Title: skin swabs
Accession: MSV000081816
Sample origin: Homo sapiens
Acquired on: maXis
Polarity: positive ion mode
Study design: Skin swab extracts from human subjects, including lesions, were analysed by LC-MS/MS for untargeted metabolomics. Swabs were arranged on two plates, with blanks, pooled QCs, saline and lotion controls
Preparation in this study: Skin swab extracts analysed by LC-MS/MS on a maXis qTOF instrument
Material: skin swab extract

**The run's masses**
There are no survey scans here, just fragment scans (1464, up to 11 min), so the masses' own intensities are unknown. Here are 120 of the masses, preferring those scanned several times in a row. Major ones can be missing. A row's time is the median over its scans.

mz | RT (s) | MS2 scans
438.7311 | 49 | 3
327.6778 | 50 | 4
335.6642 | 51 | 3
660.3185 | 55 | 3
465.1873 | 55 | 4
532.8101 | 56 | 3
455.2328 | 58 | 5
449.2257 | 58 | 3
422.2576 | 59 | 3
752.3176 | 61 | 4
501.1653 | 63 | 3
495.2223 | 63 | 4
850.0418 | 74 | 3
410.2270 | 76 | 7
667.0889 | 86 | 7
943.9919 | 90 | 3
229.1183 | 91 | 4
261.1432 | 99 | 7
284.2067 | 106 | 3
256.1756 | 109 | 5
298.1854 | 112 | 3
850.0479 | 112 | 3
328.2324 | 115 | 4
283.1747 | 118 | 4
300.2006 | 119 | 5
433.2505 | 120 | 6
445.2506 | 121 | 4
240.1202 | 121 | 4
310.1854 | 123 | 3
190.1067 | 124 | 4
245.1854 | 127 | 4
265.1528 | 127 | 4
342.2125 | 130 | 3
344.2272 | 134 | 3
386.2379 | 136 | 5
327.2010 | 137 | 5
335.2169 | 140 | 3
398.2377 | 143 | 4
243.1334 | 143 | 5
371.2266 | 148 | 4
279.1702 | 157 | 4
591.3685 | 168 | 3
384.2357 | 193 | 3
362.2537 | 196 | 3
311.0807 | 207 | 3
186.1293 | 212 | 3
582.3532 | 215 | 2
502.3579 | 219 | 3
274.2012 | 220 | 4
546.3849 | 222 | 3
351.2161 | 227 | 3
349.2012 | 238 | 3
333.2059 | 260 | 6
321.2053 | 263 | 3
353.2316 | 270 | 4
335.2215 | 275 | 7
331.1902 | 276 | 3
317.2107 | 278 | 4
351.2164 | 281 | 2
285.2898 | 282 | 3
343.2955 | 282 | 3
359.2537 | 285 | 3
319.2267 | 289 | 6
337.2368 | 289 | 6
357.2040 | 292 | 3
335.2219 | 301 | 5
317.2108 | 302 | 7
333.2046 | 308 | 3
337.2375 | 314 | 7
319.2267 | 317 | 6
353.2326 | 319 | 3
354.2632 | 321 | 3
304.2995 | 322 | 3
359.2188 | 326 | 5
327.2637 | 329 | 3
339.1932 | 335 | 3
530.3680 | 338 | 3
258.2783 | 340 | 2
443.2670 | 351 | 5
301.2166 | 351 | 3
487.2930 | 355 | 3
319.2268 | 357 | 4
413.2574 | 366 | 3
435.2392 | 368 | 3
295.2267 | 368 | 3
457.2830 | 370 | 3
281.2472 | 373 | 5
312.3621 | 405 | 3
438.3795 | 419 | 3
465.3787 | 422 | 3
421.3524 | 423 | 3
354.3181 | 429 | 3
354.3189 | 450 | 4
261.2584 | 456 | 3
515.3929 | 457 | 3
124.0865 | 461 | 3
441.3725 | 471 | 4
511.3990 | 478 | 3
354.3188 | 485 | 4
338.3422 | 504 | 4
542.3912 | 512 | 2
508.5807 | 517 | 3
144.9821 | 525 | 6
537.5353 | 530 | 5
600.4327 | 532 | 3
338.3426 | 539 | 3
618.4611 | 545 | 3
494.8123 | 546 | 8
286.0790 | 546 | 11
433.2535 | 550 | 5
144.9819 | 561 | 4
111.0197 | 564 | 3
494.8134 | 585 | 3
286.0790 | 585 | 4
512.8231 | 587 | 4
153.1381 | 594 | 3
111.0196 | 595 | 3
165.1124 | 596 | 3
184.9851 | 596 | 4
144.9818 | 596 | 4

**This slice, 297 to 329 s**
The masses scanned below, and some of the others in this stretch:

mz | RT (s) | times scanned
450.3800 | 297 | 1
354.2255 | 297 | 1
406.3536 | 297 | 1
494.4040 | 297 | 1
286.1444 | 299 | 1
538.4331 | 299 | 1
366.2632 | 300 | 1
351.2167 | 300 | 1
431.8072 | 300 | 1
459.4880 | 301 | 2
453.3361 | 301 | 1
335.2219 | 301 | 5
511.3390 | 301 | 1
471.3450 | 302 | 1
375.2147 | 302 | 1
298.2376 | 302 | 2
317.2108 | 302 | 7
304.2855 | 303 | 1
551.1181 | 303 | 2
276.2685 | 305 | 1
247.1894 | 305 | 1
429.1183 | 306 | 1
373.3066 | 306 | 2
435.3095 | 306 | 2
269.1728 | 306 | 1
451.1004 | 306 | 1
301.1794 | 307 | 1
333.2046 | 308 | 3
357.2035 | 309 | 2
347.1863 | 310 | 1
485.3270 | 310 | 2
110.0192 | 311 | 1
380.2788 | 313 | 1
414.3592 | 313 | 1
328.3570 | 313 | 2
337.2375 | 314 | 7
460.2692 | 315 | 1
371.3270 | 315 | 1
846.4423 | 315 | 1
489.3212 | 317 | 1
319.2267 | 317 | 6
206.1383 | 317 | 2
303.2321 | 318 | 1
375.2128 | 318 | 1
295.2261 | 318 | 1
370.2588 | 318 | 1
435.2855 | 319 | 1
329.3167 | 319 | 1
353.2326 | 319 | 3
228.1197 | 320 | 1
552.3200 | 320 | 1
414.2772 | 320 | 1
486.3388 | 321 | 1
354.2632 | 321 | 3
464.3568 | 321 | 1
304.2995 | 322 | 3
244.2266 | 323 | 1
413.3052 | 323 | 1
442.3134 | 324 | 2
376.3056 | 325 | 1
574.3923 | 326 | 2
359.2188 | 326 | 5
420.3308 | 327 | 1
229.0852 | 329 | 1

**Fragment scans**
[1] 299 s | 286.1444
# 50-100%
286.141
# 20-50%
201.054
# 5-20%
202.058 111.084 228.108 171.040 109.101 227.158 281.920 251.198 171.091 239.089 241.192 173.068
Ion formula C17H20NO3+; adduct and structure open. This scan alone may not settle the call.

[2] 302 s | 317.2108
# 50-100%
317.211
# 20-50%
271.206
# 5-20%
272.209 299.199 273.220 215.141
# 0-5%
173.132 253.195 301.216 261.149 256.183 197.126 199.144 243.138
[M+H]+ of C20H28O3; a weak lead is 7-oxo-13-epi-pimara-8,15-dien-18-oic acid, C=CC1(C)CCC2=C(C1)C(=O)CC1C(C)(C(=O)O)CCCC21C or something close to it.
Ranked candidates for C20H28O3 [M+H]+: 0.36 7-oxo-13-epi-pimara-8,15-dien-18-oic acid, C=CC1(C)CCC2=C(C1)C(=O)CC1C(C)(C(=O)O)CCCC21C | 0.64 none of these
Fragment ions: m/z 173.132 C13H17+ (C7H12O3 lost) | m/z 215.141 C15H19O+ (C5H10O2 lost) | m/z 243.138 C16H19O2+ (C4H10O lost) | m/z 253.195 C19H25+ (CH2O2 + H2O lost) | m/z 261.149 C16H21O3+ (C4H8 lost) | m/z 271.206 C19H27O+ (CH2O2 lost) | m/z 273.220 C19H29O+ (CO2 lost) | m/z 299.199 C20H27O2+ (H2O lost) | m/z 317.211 precursor

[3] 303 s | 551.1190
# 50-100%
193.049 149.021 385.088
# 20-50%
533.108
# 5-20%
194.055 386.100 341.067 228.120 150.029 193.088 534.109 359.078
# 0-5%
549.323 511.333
C28H23O12+; most likely C28H22O12 as [M+H]+. No structure assigned.
Ranked candidates for C28H22O12 [M+H]+: 0.43 O=C(O)c1ccc(C(=O)OCCOC(=O)c2ccc(C(=O)OCCOC(=O)c3ccc(C(=O)O)cc3)cc2)cc1 | 0.57 none of these
Fragment ions: m/z 149.021 C8H5O3+ | m/z 193.049 C10H9O4+ | m/z 193.088 C11H13O3+ | m/z 341.067 C18H13O7+ | m/z 359.078 C18H15O8+ (C10H8O4 lost) | m/z 533.108 C28H21O11+ (H2O lost)

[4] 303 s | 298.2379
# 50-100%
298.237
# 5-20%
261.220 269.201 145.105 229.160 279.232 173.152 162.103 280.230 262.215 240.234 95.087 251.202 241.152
Ion formula C17H32NO3+; adduct and structure open. This scan alone may not settle the call.

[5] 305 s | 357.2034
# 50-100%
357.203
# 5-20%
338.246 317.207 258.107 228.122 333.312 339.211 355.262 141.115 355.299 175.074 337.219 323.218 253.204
Ion formula probably C20H30NaO4+. This scan alone may not settle the call.

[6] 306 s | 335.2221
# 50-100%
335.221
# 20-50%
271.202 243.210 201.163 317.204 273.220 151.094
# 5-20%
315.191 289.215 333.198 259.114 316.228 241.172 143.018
C20H31O4+; most likely C20H30O4 as [M+H]+. No structure assigned.

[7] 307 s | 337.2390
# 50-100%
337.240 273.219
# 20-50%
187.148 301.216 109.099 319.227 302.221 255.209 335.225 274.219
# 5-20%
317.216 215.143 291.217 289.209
Ion formula probably C20H33O4+.

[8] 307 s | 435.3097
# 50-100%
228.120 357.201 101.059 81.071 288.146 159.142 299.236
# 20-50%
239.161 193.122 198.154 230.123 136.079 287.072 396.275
Ion formula probably C26H43O5+. This scan alone may not settle the call. Much of the strong signal is not assigned to this ion.

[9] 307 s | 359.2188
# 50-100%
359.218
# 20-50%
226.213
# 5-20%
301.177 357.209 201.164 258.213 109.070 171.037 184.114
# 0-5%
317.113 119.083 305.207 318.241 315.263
Ion formula probably C20H32NaO4+. This scan alone may not settle the call.

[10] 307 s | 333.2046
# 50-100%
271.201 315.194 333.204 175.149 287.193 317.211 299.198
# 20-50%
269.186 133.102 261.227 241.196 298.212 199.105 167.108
Ion formula probably C20H29O4+.

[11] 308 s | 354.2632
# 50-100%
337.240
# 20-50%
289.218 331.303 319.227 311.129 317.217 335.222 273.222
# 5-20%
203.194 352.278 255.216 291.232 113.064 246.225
Ion formula probably C20H36NO4+. Much of the strong signal is not assigned to this ion.

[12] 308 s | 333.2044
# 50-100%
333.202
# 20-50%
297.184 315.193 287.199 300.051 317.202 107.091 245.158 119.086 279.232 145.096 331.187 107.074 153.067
C20H29O4+; most likely C20H28O4 as [M+H]+. No structure assigned. Much of the strong signal is not assigned to this ion.

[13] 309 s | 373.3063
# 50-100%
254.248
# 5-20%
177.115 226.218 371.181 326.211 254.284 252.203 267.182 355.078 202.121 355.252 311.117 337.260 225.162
Ion formula probably C20H41N2O4+.
Ranked candidates for C20H40N2O4 [M+H]+: 0.46 CCCCCCCCCCCCCC(=O)NCCN(CCO)CC(=O)O | 0.54 none of these
Fragment ions: m/z 202.121 C13H16NO+ | m/z 226.218 C14H28NO+ (C6H13NO3 lost) | m/z 254.248 C16H32NO+ (C4H9NO3 lost) | m/z 254.284 C17H36N+ (C3H5NO4 lost)

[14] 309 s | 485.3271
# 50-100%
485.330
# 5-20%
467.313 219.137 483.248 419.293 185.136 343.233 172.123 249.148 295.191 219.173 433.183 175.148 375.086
Ion formula probably C30H45O5+.

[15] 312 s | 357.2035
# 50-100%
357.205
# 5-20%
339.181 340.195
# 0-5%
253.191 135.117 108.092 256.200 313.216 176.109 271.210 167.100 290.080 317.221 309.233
Ion formula probably C20H30NaO4+. This scan alone may not settle the call.

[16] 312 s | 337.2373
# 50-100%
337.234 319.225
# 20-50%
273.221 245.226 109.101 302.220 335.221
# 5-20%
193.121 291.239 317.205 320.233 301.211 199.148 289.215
Ion formula C20H33O4+; adduct and structure open.
Fragment ions: m/z 109.101 C8H13+ | m/z 193.121 C12H17O2+ (C8H16O2 lost) | m/z 245.226 C18H29+ (C2H4O4 lost) | m/z 273.221 C19H29O+ (CH2O2 + H2O lost) | m/z 289.215 C19H29O2+ (CH4O2 lost) | m/z 319.225 C20H31O3+ (H2O lost) | m/z 337.234 precursor

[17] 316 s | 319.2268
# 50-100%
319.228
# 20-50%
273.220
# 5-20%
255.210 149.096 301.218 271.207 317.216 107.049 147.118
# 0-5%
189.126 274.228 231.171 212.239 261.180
Ion formula C20H31O3+; adduct and structure open.
Fragment ions: m/z 107.049 C7H7O+ | m/z 147.118 C11H15+ (C9H16O3 lost) | m/z 149.096 C10H13O+ (C10H18O2 lost) | m/z 189.126 C13H17O+ (C7H14O2 lost) | m/z 231.171 C16H23O+ (C4H8O2 lost) | m/z 255.210 C19H27+ (CH2O2 + H2O lost) | m/z 271.207 C19H27O+ (CH4O2 lost) | m/z 273.220 C19H29O+ (CH2O2 lost) | m/z 301.218 C20H29O2+ (H2O lost) | m/z 319.228 precursor

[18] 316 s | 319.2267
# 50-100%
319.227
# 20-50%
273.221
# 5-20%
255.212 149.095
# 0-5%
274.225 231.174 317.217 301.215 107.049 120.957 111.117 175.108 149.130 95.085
Ion formula C20H31O3+; adduct and structure open.
Fragment ions: m/z 95.085 C7H11+ | m/z 107.049 C7H7O+ | m/z 111.117 C8H15+ | m/z 149.095 C10H13O+ (C10H18O2 lost) | m/z 149.130 C11H17+ (C9H14O3 lost) | m/z 231.174 C16H23O+ (C4H8O2 lost) | m/z 255.212 C19H27+ (CH2O2 + H2O lost) | m/z 273.221 C19H29O+ (CH2O2 lost) | m/z 301.215 C20H29O2+ (H2O lost) | m/z 319.227 precursor

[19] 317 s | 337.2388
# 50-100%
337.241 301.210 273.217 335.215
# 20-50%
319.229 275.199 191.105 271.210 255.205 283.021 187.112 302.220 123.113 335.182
Ion formula probably C20H33O4+. Much of the strong signal is not assigned to this ion.

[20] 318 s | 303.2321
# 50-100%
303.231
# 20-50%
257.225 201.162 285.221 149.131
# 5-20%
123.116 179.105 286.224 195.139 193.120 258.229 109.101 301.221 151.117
Ion formula C20H31O2+; adduct and structure open. Likely class: Prenol lipids.
Fragment ions: m/z 109.101 C8H13+ (C12H18O2 lost) | m/z 123.116 C9H15+ (C11H16O2 lost) | m/z 149.131 C11H17+ (C9H14O2 lost) | m/z 179.105 C11H15O2+ (C9H16 lost) | m/z 193.120 C12H17O2+ (C8H14 lost) | m/z 195.139 C12H19O2+ (C8H12 lost) | m/z 201.162 C15H21+ (C5H10O2 lost) | m/z 257.225 C19H29+ (CH2O2 lost) | m/z 285.221 C20H29O+ (H2O lost) | m/z 303.231 precursor

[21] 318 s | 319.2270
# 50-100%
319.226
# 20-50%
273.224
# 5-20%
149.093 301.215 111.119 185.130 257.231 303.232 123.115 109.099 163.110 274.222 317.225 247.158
Ion formula C20H31O3+; adduct and structure open.

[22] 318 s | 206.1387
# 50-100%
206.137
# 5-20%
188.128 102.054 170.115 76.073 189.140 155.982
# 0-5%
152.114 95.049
Ion formula C9H20NO4+; adduct and structure open. This scan alone may not settle the call.

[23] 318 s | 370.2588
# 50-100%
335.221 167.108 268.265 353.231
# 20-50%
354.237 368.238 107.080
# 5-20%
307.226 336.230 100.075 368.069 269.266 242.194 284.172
Ion formula probably C20H36NO5+.
Fragment ions: m/z 100.075 C5H10NO+ | m/z 167.108 C10H15O2+ | m/z 268.265 C17H34NO+ (C3H2O4 lost) | m/z 307.226 C19H31O3+ (CH5NO2 lost) | m/z 335.221 C20H31O4+ (H2O + NH3 lost) | m/z 353.231 C20H33O5+ (NH3 lost)

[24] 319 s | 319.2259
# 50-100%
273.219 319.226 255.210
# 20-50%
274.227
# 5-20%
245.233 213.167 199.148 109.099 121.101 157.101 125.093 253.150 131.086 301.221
C20H31O3+; most likely C20H30O3 as [M+H]+. No structure assigned.
Ranked candidates for C20H30O3 [M+H]+: 0.13 Isosteviol, CC12CCC3C(CCC4C(C)(C(=O)O)CCCC34C)(CC1=O)C2 | 0.03 Steviol, C=C1CC23CCC4C(C)(C(=O)O)CCCC4(C)C2CCC1(O)C3 | 0.84 none of these
Fragment ions: m/z 109.099 C8H13+ | m/z 121.101 C9H13+ (C11H18O3 lost) | m/z 131.086 C10H11+ (C10H20O3 lost) | m/z 157.101 C12H13+ (C8H18O3 lost) | m/z 199.148 C15H19+ (C5H12O3 lost) | m/z 255.210 C19H27+ (CH2O2 + H2O lost) | m/z 273.219 C19H29O+ (CH2O2 lost) | m/z 319.226 precursor

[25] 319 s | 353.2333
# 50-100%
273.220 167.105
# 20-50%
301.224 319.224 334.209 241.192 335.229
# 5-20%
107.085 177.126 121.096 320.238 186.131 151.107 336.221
Ion formula probably C20H33O5+. Much of the strong signal is not assigned to this ion.

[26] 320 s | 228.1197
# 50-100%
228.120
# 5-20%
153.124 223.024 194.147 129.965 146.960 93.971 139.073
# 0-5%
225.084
Ion formula C9H19NNaO4+; adduct and structure open. This ion alone may not settle the call.

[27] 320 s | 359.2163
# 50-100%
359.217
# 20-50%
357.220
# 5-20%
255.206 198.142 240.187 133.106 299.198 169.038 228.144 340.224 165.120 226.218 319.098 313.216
Ion formula probably C20H32NaO4+. This scan alone may not settle the call.

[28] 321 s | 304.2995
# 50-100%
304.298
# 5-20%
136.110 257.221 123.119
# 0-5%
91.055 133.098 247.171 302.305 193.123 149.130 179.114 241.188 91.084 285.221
Ion formula probably C21H38N+. This scan alone may not settle the call.

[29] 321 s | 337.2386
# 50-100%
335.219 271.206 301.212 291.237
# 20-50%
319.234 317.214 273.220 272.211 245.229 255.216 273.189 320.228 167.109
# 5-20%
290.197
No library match. Formula candidates: C20H33O4+, score 0.57. If right, neutral C20H32O4, [M+H]+. Under C20H33O4+: peaks explained: 301.212 C20H29O2+, 273.220 C19H29O+, 271.206 C19H27O+, 245.229 C18H29+. Neutral losses: CH2O2 + H2O to 273.220.

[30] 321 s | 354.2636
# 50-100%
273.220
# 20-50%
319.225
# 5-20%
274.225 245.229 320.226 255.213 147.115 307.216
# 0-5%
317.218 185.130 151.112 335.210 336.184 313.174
Ion formula probably C20H36NO4+.
Fragment ions: m/z 147.115 C11H15+ | m/z 151.112 C10H15O+ | m/z 185.130 C14H17+ | m/z 255.213 C19H27+ | m/z 273.220 C19H29O+ | m/z 319.225 C20H31O3+ (H2O + NH3 lost)

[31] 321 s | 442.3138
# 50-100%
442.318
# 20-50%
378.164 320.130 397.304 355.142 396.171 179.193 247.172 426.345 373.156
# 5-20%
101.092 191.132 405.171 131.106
Ion formula C22H45NNaO6+; adduct and structure open. This ion alone may not settle the call. Much of the strong signal is not assigned to this ion.

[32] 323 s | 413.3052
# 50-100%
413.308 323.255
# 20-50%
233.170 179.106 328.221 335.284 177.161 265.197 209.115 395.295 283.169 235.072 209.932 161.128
Ion formula probably C27H41O3+.

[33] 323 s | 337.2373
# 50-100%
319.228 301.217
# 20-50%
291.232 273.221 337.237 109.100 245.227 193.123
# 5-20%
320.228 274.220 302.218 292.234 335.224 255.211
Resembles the [M+H]+ spectrum of a known compound (C=CC1(C)CC(O)C2(CCC3C(C)(C(=O)O)CCCC3(C)C2=O)C1, m/z 335.2217); the precursor differs by +H2. Formula C20H32O4, [M+H]+. The scaffold is a hypothesis.
Fragment ions: m/z 109.100 C8H13+ | m/z 193.123 C12H17O2+ (C8H16O2 lost) | m/z 245.227 C18H29+ (C2H4O4 lost) | m/z 255.211 C19H27+ | m/z 273.221 C19H29O+ (CH2O2 + H2O lost) | m/z 291.232 C19H31O2+ (CH2O2 lost) | m/z 301.217 C20H29O2+ (2 H2O lost) | m/z 319.228 C20H31O3+ (H2O lost) | m/z 337.237 precursor

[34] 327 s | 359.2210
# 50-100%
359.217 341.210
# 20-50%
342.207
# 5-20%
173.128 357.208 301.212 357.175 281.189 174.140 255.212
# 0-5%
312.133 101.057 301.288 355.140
C20H32NaO4+; most likely C20H32O4 as [M+Na]+. No structure assigned. This ion alone may not settle the call.
Fragment ions: m/z 255.212 C19H27+ | m/z 301.212 C18H30NaO2+ (C2H2O2 lost) | m/z 341.210 C20H30NaO3+ (H2O lost) | m/z 359.217 precursor

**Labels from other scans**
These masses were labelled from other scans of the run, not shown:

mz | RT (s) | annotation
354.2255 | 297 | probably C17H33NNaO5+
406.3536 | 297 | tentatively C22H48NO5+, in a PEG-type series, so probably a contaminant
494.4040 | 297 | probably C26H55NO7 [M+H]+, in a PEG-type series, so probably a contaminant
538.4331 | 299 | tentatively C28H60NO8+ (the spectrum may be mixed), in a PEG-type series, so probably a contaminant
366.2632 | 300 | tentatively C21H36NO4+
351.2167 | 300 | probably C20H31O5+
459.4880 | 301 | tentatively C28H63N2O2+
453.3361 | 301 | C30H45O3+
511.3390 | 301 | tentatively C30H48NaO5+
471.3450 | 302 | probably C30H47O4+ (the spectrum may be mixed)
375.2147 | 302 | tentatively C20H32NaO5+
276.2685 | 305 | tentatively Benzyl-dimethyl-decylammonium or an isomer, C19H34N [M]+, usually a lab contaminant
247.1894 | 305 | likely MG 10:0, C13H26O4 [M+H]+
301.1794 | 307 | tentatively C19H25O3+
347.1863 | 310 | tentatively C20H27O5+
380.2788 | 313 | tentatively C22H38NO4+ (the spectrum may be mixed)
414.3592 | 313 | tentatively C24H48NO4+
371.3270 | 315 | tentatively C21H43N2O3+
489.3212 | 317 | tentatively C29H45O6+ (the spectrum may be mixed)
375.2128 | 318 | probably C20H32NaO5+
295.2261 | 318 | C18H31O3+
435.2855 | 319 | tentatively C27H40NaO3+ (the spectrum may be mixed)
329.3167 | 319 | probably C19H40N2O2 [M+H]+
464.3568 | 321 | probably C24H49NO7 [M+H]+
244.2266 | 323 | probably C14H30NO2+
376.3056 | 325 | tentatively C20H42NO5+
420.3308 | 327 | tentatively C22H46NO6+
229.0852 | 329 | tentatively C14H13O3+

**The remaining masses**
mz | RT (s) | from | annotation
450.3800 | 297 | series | probably an ethoxylated polymer, one of a series with steps of C2H4O
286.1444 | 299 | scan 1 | probably C17H20NO3+
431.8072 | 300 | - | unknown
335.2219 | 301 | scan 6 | probably C20H30O4 [M+H]+
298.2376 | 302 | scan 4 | probably C17H32NO3+
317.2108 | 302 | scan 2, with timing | tentatively 7-oxo-13-epi-pimara-8,15-dien-18-oic acid or an isomer, C20H28O3 [M+H]+, though it may just be [M+H-H2O]+ of the molecule that gives 335.2219 (C20H30O4)
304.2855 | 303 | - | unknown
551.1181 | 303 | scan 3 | probably C28H22O12 [M+H]+
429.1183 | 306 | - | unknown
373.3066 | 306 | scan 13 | tentatively C20H41N2O4+
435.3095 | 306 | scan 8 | tentatively C26H43O5+ (the spectrum may be mixed)
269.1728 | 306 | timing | probably [M+Na]+ of the molecule that gives 247.1894 (likely MG 10:0)
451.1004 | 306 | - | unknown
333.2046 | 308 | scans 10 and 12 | probably C20H28O4 [M+H]+ (the spectrum may be mixed)
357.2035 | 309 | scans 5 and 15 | tentatively C20H30NaO4+
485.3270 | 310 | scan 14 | tentatively C30H45O5+
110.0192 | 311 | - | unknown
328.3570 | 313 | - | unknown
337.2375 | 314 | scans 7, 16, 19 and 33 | probably C20H32O4 [M+H]+
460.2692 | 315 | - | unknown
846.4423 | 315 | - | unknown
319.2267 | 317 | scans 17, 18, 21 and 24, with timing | probably [M+H-H2O]+ of the molecule that gives 337.2375 (C20H32O4)
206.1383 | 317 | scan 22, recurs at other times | probably C9H20NO4+ (perhaps background, or a peak's tail)
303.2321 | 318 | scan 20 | C20H31O2+
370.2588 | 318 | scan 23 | tentatively C20H36NO5+
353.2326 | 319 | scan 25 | tentatively C20H33O5+ (the spectrum may be mixed)
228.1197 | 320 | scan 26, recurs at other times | probably C9H19NNaO4+ (perhaps background, or a peak's tail)
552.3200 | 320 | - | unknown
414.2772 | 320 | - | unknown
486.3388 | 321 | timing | probably [M+Na]+ of the molecule that gives 464.3568 (C24H49NO7)
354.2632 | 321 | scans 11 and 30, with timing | probably [M+NH4]+ of the molecule that gives 359.2188 (C20H32O4)
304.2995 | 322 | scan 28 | tentatively C21H38N+
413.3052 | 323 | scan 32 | tentatively C27H41O3+
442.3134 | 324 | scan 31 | probably C22H45NNaO6+ (the spectrum may be mixed), in a PEG-type series, so probably a contaminant
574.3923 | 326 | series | probably an ethoxylated polymer, one of a series with steps of C2H4O
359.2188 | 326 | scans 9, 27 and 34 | probably C20H32O4 [M+Na]+

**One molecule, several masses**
- At 305 s, 2 masses probably come from one molecule, likely MG 10:0 (C13H26O4): 247.1894 [M+H]+ and 269.1728 [M+Na]+.
- At 314 s, 2 masses probably come from one molecule, C20H32O4: 337.2375 [M+H]+ and 319.2267 [M+H-H2O]+.
- At 321 s, 2 masses probably come from one molecule, C24H49NO7: 464.3568 [M+H]+ and 486.3388 [M+Na]+.
- At 326 s, 2 masses probably come from one molecule, C20H32O4: 359.2188 [M+Na]+ and 354.2632 [M+NH4]+.